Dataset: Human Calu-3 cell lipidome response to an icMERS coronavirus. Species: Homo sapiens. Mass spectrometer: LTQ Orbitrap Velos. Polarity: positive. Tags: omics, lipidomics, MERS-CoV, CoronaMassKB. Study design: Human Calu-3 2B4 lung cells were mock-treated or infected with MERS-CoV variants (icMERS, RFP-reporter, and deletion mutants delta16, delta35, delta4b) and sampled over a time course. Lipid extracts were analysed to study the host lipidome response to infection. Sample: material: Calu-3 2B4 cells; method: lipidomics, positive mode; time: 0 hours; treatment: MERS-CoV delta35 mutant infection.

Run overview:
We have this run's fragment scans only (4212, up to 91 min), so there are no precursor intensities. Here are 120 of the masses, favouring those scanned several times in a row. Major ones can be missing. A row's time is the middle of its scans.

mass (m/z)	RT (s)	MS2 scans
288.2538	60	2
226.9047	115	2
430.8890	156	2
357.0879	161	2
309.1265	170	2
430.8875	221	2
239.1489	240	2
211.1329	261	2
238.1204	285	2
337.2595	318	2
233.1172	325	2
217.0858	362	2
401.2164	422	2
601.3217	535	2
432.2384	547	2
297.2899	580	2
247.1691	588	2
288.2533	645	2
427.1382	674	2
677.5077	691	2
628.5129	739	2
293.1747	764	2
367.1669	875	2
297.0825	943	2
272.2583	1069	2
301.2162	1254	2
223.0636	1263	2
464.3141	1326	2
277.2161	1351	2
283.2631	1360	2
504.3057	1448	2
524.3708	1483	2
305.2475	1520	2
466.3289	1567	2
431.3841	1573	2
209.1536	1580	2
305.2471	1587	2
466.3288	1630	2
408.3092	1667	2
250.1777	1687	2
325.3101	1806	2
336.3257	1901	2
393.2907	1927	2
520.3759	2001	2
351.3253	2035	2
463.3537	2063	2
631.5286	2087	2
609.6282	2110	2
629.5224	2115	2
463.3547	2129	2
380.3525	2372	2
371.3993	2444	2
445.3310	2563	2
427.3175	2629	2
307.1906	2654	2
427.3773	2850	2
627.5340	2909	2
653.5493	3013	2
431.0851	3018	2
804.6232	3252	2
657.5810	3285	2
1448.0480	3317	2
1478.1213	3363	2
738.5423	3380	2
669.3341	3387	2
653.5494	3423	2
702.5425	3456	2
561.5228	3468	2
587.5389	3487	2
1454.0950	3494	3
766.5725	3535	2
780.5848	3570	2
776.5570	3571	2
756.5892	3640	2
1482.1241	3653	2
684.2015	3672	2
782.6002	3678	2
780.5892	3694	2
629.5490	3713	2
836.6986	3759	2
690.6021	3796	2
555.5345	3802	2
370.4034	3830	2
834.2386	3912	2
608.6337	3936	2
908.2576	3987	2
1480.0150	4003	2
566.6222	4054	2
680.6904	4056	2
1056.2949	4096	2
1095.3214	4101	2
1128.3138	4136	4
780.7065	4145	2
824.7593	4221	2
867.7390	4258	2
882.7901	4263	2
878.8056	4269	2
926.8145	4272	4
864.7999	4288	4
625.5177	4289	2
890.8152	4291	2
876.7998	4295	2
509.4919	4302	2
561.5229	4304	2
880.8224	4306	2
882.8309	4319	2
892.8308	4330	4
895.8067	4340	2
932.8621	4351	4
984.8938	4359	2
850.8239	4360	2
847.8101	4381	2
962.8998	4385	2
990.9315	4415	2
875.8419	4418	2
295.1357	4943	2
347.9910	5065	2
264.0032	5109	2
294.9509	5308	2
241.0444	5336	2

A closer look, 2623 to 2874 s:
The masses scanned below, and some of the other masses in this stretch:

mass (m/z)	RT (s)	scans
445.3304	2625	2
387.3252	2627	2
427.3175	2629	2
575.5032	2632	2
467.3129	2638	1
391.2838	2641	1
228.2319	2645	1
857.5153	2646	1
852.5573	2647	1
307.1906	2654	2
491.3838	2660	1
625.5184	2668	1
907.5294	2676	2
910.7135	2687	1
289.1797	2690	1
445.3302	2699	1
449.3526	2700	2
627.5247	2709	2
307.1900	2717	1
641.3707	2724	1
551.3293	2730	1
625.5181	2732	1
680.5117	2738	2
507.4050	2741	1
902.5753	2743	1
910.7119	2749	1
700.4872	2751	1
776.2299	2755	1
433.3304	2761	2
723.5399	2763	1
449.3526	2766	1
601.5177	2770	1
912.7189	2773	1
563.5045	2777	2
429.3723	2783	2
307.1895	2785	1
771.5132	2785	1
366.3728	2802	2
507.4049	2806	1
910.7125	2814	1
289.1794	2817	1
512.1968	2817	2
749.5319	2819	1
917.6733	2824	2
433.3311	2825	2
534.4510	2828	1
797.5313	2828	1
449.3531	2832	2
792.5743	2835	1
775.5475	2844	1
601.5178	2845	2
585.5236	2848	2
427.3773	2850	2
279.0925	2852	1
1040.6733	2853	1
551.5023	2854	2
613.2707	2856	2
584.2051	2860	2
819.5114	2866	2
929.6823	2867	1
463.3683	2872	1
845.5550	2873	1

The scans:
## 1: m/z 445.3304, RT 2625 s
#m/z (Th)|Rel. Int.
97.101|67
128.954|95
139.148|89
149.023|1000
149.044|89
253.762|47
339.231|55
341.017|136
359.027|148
C28H45O4+; most likely C28H44O4 as [M+H]+. No structure assigned.
Ranked candidates for C28H44O4 [M+H]+: CCCCCCC=CCCOC(=O)c1ccccc1C(=O)OCCCCCCCCCC (in silico) (0.11); other (0.89)
Annotated peaks: m/z 149.023 C8H5O3+; m/z 139.148 C10H19+; m/z 97.101 C7H13+

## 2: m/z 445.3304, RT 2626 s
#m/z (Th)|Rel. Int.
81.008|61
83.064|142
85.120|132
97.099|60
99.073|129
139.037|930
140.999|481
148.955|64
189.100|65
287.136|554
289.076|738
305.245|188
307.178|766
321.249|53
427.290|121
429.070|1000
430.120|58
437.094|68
Tentative composition C28H45O4+. This scan alone may not settle the call. Much of the strong signal is not assigned to this ion.

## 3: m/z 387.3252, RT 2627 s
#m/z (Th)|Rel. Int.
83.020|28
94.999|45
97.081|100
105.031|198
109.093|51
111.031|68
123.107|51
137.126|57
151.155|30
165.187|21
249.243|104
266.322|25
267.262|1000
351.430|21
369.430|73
Tentative composition C26H43O2+. Much of the strong signal is not assigned to this ion.

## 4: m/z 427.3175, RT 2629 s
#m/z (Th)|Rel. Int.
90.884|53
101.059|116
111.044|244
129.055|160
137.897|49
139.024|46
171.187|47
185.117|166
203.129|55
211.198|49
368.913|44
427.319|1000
Candidate ion formulas, none certain: C26H44NaO3+, score 0.16. Low-mass fragments fit 129.055 C6H9O3+, 111.044 C6H7O2+.

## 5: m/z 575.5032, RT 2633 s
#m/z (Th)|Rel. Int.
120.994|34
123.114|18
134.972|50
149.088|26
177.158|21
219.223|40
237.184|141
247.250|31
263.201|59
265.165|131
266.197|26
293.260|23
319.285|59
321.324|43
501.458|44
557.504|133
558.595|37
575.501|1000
Tentative composition C37H67O4+.

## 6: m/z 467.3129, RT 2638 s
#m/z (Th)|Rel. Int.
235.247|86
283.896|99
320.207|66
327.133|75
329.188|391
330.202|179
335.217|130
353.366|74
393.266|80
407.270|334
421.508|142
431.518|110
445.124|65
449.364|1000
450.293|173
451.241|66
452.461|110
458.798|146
Tentative composition C28H44NaO4+. This ion alone may not settle the call.

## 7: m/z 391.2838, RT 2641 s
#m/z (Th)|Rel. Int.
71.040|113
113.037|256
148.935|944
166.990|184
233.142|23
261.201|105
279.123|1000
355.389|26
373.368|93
Tentative composition C24H39O4+. This scan alone may not settle the call. Much of the strong signal is not assigned to this ion.

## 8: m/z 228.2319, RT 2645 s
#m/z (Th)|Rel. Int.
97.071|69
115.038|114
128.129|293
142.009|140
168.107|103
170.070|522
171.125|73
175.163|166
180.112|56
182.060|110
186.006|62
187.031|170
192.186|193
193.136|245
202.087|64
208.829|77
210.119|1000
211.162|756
Tentative composition C14H30NO+. This scan alone may not settle the call.

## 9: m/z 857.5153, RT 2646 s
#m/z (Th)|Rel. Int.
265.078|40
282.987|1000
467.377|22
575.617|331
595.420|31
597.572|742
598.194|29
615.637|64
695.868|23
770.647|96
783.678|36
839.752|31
Composition C43H79NaO13P+; not identified further. This scan alone may not settle the call.

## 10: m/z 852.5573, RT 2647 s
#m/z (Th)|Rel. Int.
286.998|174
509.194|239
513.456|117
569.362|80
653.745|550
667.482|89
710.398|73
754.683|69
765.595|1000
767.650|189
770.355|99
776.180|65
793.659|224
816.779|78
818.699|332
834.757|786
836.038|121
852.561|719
Tentative composition C43H83NO13P+. This ion alone may not settle the call. Much of the strong signal is not assigned to this ion.

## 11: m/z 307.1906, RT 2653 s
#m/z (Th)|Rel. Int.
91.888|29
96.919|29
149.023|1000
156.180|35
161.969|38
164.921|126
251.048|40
Candidate ion formulas, none certain: C18H27O4+, score 0.19.

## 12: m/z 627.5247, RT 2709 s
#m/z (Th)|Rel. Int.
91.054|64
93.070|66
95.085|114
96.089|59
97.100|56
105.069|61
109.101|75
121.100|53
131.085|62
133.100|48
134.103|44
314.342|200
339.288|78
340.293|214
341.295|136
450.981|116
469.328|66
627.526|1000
Tentative composition C41H69O4+. The selected precursor is its M+2 isotope peak.

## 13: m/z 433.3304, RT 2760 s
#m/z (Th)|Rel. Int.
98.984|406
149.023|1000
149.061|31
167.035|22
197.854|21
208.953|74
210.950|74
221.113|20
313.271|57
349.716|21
Tentative composition C27H45O4+.
Ranked candidates for C27H44O4 [M+H]+: 2-O-decyl 1-O-nonyl benzene-1,2-dicarboxylate, CCCCCCCCCCOC(=O)c1ccccc1C(=O)OCCCCCCCCC (0.16); other (0.84)
Annotated peaks: m/z 149.023 C8H5O3+

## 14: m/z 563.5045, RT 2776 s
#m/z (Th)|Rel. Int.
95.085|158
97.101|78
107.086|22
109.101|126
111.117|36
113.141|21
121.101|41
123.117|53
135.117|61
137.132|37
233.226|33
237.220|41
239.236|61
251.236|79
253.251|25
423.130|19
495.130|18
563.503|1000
Tentative composition C36H67O4+.
Annotated peaks: m/z 563.503 C36H67O4+ (precursor); m/z 251.236 C17H31O+; m/z 239.236 C16H31O+; m/z 237.220 C16H29O+; m/z 233.226 C17H29+; m/z 137.132 C10H17+; m/z 135.117 C10H15+; m/z 123.117 C9H15+; m/z 121.101 C9H13+; m/z 111.117 C8H15+; m/z 109.101 C8H13+; m/z 107.086 C8H11+; m/z 97.101 C7H13+; m/z 95.085 C7H11+

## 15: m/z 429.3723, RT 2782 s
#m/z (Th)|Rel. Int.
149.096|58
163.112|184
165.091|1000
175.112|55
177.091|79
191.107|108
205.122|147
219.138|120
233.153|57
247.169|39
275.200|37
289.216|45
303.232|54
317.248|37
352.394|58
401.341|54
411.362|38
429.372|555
Composition C29H49O2+; not identified further.
Annotated peaks: m/z 429.372 C29H49O2+ (precursor); m/z 401.341 C27H45O2+; m/z 303.232 C20H31O2+; m/z 289.216 C19H29O2+; m/z 233.153 C15H21O2+; m/z 219.138 C14H19O2+; m/z 205.122 C13H17O2+; m/z 191.107 C12H15O2+; m/z 177.091 C11H13O2+; m/z 175.112 C12H15O+; m/z 165.091 C10H13O2+; m/z 163.112 C11H15O+; m/z 149.096 C10H13O+

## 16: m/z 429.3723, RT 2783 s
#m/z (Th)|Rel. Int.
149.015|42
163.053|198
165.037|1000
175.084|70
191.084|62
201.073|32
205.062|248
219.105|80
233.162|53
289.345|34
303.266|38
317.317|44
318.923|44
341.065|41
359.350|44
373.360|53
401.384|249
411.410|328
Composition C29H49O2+; not identified further. This scan alone may not settle the call. Much of the strong signal is not assigned to this ion.

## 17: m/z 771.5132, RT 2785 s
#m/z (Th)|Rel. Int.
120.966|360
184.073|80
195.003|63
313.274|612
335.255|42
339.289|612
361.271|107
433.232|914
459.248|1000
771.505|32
Tentative composition C40H77NaO10P+.
Annotated peaks: m/z 771.505 C40H77NaO10P+ (precursor); m/z 459.248 C21H41NaO7P+; m/z 433.232 C19H39NaO7P+; m/z 361.271 C21H38NaO3+; m/z 339.289 C21H39O3+; m/z 335.255 C19H36NaO3+; m/z 313.274 C19H37O3+; m/z 195.003 C3H9NaO6P+

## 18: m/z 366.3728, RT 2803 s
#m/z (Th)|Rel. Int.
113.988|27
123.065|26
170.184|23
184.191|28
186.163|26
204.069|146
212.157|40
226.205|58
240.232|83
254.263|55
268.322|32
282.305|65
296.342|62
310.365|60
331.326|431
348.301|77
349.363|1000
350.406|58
Tentative composition C24H48NO+. This scan alone may not settle the call. Much of the strong signal is not assigned to this ion.

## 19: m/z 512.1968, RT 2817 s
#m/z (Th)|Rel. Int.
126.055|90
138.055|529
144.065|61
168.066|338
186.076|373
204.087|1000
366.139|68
Tentatively globo-H, CC(=O)NC1C(O)OC(CO)C(O)C1OC1OC(CO)C(O)C(O)C1OC1OC(C)C(O)C(O)C1O or a related isomer (C20H35NO15, [M+H-H2O]+). Likely class: Organooxygen compounds.
Ranked candidates for C20H35NO15 [M+H-H2O]+: globo-H, CC(=O)NC1C(O)OC(CO)C(O)C1OC1OC(CO)C(O)C(O)C1OC1OC(C)C(O)C(O)C1O (0.31); Glycan Le-X Trisaccharide, CC(=O)NC1C(O)OC(CO)C(OC2OC(CO)C(O)C(O)C2O)C1OC1OC(C)C(O)C(O)C1O (0.08); Glycan Le-A Trisaccharide, CC(=O)NC1C(O)OC(CO)C(OC2OC(C)C(O)C(O)C2O)C1OC1OC(CO)C(O)C(O)C1O (0.06); other (0.55)
Annotated peaks: m/z 366.139 C14H24NO10+; m/z 204.087 C8H14NO5+; m/z 186.076 C8H12NO4+; m/z 168.066 C8H10NO3+; m/z 144.065 C6H10NO3+; m/z 138.055 C7H8NO2+; m/z 126.055 C6H8NO2+

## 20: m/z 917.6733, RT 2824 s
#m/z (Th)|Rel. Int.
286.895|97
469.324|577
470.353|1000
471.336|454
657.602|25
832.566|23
Tentative composition C53H94N2O8P+.

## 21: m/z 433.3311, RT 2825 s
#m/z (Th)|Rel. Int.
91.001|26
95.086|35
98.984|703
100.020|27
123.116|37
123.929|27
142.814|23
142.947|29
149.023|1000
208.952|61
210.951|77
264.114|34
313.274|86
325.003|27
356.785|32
Tentative composition C27H45O4+.
Ranked candidates for C27H44O4 [M+H]+: 2-O-decyl 1-O-nonyl benzene-1,2-dicarboxylate, CCCCCCCCCCOC(=O)c1ccccc1C(=O)OCCCCCCCCC (0.16); other (0.84)
Annotated peaks: m/z 313.274 C19H37O3+; m/z 149.023 C8H5O3+

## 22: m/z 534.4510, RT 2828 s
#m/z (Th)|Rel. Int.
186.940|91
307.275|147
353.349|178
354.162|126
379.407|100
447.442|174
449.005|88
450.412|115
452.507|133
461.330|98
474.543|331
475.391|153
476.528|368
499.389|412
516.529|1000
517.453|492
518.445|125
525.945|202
Tentative composition C33H60NO4+.

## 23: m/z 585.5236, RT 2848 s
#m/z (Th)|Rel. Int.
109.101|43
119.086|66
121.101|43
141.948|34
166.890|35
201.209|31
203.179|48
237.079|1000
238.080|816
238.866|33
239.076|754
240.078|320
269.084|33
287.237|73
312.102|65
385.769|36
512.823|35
Tentative composition C39H69O3+. This scan alone may not settle the call. Much of the strong signal is not assigned to this ion.

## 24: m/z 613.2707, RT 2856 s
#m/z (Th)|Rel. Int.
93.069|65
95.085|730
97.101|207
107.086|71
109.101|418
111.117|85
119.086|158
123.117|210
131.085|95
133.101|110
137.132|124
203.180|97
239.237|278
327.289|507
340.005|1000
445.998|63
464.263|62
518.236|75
Low-mass fragments fit 137.132 C10H17+, 133.101 C10H13+, 131.085 C10H11+, 123.117 C9H15+, 119.086 C9H11+, 111.117 C8H15+, 109.101 C8H13+, 107.086 C8H11+, 97.101 C7H13+, 95.085 C7H11+.

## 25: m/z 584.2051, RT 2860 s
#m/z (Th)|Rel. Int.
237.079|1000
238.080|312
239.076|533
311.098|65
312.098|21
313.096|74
Candidate ion formulas, none certain: C29H34N3O8S+, score 0.15.

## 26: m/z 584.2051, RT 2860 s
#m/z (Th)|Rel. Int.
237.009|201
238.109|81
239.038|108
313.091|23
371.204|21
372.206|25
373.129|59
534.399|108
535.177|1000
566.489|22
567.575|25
Candidate ion formulas, none certain: C29H34N3O8S+, score 0.13.

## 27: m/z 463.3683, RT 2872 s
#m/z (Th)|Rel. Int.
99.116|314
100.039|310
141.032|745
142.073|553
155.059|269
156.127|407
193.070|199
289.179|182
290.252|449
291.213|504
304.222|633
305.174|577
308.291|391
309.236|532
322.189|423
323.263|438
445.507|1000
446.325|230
Low-mass fragments fit 100.039 C4H6NO2+, 99.116 C7H15+.

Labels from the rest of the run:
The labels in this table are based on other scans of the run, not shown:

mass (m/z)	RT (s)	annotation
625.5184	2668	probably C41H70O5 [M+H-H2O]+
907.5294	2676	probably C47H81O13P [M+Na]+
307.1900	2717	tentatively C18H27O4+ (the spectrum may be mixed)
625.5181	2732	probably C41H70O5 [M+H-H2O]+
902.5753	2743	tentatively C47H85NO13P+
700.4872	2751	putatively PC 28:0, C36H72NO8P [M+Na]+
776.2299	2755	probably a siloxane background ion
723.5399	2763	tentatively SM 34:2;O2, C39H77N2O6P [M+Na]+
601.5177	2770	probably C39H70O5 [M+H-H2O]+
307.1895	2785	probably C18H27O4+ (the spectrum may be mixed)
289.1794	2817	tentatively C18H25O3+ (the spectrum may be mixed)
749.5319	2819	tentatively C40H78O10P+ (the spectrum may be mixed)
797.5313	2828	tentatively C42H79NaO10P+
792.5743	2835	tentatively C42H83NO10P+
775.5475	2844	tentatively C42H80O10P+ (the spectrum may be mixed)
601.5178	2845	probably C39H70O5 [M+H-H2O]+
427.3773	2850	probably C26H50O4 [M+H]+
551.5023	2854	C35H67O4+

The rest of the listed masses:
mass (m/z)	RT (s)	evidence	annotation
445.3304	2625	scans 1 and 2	probably C28H44O4 [M+H]+
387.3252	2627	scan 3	tentatively C26H43O2+ (the spectrum may be mixed)
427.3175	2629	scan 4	unknown
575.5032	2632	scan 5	tentatively C37H67O4+
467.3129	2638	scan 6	tentatively C28H44NaO4+
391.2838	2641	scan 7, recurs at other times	tentatively C24H39O4+ (the spectrum may be mixed) (perhaps background, or a peak's tail)
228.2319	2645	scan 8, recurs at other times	tentatively C14H30NO+ (perhaps background, or a peak's tail)
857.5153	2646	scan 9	probably C43H79NaO13P+
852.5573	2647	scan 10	tentatively C43H83NO13P+ (the spectrum may be mixed)
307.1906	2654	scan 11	unknown
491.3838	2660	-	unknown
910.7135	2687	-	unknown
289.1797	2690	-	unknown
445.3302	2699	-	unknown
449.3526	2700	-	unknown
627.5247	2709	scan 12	perhaps an isotope peak of C41H69O4+
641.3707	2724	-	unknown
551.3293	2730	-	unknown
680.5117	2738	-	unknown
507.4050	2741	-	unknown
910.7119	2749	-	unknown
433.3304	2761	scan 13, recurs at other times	tentatively C27H45O4+ (perhaps background, or a peak's tail)
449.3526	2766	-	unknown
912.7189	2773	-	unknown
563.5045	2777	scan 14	tentatively C36H67O4+
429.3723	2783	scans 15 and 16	C29H49O2+
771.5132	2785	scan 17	tentatively C40H77NaO10P+
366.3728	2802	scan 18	tentatively C24H48NO+ (the spectrum may be mixed)
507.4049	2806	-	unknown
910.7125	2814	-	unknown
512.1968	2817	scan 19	tentatively globo-H or an isomer, C20H35NO15 [M+H-H2O]+
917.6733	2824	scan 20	tentatively C53H94N2O8P+
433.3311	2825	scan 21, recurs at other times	tentatively C27H45O4+ (perhaps background, or a peak's tail)
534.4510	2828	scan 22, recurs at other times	tentatively C33H60NO4+ (perhaps background, or a peak's tail)
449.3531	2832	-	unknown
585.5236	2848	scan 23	tentatively C39H69O3+ (the spectrum may be mixed)
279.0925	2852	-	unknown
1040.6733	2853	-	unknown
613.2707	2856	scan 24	unknown
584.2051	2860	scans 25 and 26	unknown
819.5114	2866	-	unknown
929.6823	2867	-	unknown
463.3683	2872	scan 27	unknown
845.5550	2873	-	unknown